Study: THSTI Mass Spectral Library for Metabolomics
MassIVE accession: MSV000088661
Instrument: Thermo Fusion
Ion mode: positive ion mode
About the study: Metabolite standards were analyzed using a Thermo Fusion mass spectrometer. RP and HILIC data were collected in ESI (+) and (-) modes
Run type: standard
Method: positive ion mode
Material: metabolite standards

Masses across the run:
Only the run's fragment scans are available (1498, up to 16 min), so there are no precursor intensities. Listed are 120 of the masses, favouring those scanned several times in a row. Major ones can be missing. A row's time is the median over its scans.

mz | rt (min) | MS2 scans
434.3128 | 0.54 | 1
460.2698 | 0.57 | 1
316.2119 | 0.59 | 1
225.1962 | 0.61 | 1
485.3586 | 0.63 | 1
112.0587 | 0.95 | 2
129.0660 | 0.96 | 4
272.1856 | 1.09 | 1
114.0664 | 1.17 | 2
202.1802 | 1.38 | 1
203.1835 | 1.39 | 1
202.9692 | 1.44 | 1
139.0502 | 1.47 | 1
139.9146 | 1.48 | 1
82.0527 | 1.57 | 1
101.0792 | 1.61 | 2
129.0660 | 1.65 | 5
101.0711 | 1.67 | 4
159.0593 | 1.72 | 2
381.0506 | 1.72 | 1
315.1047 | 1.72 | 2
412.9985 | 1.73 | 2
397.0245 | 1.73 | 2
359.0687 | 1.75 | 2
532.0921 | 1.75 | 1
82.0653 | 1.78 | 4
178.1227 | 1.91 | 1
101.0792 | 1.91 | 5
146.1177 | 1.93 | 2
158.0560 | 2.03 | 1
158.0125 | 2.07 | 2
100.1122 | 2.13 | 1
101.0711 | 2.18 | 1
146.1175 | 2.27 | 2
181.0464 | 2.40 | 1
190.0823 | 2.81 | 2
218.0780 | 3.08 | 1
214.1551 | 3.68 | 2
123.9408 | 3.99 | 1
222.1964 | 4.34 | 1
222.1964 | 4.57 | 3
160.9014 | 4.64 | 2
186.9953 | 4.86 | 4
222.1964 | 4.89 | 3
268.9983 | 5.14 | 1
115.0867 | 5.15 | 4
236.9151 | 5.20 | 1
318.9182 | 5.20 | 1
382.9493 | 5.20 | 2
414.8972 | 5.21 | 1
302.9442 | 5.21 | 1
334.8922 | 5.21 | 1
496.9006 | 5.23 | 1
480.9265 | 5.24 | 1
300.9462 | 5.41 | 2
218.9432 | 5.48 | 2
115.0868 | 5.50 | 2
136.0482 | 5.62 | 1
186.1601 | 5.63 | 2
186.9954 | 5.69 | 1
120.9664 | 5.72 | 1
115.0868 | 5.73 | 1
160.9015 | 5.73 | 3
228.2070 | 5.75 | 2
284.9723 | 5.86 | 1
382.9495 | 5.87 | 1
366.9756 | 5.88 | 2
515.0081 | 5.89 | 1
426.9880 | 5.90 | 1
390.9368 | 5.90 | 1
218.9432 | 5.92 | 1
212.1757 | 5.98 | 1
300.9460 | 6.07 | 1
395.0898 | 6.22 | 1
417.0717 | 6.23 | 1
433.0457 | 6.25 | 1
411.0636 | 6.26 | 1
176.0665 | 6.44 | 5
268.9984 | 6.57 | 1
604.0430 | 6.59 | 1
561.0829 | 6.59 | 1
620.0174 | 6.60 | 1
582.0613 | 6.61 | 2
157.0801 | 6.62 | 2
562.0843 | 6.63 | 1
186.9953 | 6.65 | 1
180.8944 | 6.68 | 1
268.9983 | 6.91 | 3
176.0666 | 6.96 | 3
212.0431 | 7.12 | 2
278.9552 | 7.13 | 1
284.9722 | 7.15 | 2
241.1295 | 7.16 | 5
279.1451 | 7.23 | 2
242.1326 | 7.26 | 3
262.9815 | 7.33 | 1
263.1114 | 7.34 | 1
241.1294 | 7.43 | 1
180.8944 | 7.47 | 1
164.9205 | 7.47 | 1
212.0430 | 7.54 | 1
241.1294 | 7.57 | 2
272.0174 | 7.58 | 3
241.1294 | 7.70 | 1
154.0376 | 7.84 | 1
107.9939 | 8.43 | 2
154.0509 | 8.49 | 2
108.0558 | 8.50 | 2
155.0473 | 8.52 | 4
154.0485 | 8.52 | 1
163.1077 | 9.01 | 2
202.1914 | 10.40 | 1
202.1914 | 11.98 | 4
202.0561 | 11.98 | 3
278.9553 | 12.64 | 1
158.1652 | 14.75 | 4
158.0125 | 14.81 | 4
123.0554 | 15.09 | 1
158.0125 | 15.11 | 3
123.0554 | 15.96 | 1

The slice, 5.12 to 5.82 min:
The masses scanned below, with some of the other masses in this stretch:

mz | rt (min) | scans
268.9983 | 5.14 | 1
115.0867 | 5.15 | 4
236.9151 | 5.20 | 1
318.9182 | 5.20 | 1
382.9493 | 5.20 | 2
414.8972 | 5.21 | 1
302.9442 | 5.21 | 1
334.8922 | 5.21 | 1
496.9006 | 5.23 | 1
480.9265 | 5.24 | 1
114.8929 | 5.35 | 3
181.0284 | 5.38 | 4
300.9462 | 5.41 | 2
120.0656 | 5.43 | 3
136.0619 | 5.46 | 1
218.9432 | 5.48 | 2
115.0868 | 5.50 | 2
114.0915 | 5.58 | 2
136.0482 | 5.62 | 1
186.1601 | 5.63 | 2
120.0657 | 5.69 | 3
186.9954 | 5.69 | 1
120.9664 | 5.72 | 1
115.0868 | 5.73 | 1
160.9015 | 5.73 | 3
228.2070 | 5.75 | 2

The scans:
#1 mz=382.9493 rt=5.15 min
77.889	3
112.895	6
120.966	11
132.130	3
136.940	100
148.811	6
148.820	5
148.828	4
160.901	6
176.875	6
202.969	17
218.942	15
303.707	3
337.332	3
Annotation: Likely inorganic or metal-containing ion.

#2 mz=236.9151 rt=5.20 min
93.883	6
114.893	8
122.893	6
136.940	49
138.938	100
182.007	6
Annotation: Likely inorganic or metal-containing ion.

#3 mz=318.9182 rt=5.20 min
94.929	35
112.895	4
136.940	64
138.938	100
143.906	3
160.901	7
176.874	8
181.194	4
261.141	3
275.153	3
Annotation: Likely inorganic or metal-containing ion.

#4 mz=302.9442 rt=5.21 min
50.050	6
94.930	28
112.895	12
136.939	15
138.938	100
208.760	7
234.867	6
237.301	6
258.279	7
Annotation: Likely inorganic or metal-containing ion.

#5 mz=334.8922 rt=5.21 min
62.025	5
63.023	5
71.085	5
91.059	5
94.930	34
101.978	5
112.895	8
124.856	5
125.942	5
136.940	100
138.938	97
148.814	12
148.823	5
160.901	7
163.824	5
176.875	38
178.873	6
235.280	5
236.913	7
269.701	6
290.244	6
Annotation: Likely inorganic or metal-containing ion.

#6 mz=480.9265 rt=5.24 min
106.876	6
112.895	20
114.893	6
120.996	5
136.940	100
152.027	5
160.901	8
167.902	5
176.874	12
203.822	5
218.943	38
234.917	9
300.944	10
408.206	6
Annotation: Likely inorganic or metal-containing ion.

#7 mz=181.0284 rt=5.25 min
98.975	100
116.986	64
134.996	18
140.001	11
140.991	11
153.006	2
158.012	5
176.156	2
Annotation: Likely calcium adduct ion: CaC6H9N2O2+.

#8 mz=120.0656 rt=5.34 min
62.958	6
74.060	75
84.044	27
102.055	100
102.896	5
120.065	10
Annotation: Assigned ions: 102.055 C4H8NO2+, 84.044 C4H6NO+, 74.060 C3H8NO+. Tentatively threonine, CC(O)C(N)C(=O)O (C4H9NO3, [M+H]+). Likely class: Carboxylic acids and derivatives.
Candidates for C4H9NO3 [M+H]+, with the chance of each:
0.63 threonine, CC(O)C(N)C(=O)O
0.37 something else

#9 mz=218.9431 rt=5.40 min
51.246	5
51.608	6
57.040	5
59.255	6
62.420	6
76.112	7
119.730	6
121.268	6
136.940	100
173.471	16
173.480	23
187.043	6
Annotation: Likely inorganic or metal-containing ion. A better scan would help confirm this.

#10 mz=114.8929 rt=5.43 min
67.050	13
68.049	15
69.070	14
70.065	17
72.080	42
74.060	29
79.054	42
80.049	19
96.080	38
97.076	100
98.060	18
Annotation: Unassigned.

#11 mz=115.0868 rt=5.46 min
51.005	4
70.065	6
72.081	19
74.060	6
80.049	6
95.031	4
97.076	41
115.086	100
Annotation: Assigned product ions: 97.076 C5H9N2+, 80.049 C5H6N+, 72.081 C4H10N+. Ion C5H11N2O+, likely [M+H]+ of C5H10N2O; structure open.

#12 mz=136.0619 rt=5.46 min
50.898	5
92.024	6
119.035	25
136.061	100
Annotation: Composition C5H6N5+; not identified further.

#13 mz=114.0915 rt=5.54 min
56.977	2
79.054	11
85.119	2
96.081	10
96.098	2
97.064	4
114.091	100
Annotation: Composition C6H12NO+; not identified further.

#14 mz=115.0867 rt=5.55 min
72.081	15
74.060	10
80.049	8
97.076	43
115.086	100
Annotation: Assigned product ions: 97.076 C5H9N2+, 80.049 C5H6N+, 74.060 C3H8NO+, 72.081 C4H10N+. Ion C5H11N2O+, likely [M+H]+ of C5H10N2O; structure open.

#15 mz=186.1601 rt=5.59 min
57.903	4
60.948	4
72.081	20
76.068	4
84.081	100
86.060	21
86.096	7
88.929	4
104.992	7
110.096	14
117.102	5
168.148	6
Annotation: Peaks explained: 110.096 C7H12N+, 86.060 C4H8NO+, 84.081 C5H10N+, 72.081 C4H10N+. Composition C9H20N3O+; not identified further. Likely class: Carboxylic acids and derivatives.

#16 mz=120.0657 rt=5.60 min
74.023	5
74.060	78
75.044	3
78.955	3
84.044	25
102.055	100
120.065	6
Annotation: Fragments: 102.055 C4H8NO2+, 84.044 C4H6NO+, 74.060 C3H8NO+, 74.023 C2H4NO2+. Composition C4H10NO3+; not identified further. Likely class: Carboxylic acids and derivatives.

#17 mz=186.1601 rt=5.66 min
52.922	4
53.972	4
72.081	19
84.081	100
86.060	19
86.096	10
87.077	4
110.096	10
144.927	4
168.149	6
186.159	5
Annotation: Composition C9H20N3O+; not identified further. Likely class: Carboxylic acids and derivatives.

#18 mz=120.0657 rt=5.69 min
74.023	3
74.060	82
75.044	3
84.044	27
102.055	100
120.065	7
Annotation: Assigned product ions: 102.055 C4H8NO2+, 74.060 C3H8NO+. Composition C4H10NO3+; not identified further. Likely class: Carboxylic acids and derivatives.

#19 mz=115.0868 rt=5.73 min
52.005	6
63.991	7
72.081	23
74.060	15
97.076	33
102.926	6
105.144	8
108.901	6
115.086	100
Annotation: Assigned product ions: 97.076 C5H9N2+, 72.081 C4H10N+. Composition C5H11N2O+; not identified further.

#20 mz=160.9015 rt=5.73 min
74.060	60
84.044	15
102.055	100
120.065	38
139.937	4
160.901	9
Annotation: Not annotated.

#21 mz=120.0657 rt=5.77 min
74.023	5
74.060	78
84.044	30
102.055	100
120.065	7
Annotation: Composition C4H10NO3+; not identified further. Likely class: Carboxylic acids and derivatives.

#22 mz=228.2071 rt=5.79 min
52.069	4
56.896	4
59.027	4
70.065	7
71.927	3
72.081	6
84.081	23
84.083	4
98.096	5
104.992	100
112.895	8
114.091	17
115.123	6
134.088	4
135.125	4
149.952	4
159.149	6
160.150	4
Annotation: Composition C12H26N3O+; not identified further. Another ion of the same compound would help confirm this. Much of the strong signal is not assigned to this ion.

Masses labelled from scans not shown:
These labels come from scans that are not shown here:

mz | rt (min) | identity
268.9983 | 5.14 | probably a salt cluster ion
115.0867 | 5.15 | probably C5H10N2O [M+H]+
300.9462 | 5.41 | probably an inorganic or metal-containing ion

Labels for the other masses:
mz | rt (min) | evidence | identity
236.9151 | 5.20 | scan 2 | probably an inorganic or metal-containing ion
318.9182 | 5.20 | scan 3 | probably an inorganic or metal-containing ion
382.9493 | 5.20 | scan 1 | probably an inorganic or metal-containing ion
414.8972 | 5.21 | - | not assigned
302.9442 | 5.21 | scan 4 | probably an inorganic or metal-containing ion
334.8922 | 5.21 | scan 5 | probably an inorganic or metal-containing ion
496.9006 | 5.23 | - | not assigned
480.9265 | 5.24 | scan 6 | probably an inorganic or metal-containing ion
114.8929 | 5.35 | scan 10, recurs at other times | not assigned (perhaps background, or a peak's tail)
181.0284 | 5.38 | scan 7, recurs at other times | probably a calcium adduct ion (perhaps background, or a peak's tail)
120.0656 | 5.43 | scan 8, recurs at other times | tentatively threonine, C4H9NO3 [M+H]+ (perhaps background, or a peak's tail)
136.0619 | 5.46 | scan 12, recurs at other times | C5H6N5+ (perhaps background, or a peak's tail)
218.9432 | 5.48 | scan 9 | probably an inorganic or metal-containing ion
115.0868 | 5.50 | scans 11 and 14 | probably C5H10N2O [M+H]+
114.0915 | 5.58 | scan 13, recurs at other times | C6H12NO+ (perhaps background, or a peak's tail)
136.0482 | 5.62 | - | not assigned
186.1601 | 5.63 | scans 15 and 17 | C9H20N3O+
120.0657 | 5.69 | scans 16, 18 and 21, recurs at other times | C4H10NO3+ (perhaps background, or a peak's tail)
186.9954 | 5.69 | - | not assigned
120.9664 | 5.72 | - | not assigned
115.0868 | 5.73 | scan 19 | C5H11N2O+
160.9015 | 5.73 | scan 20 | not assigned
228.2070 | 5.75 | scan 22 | probably C12H26N3O+ (the spectrum may be mixed)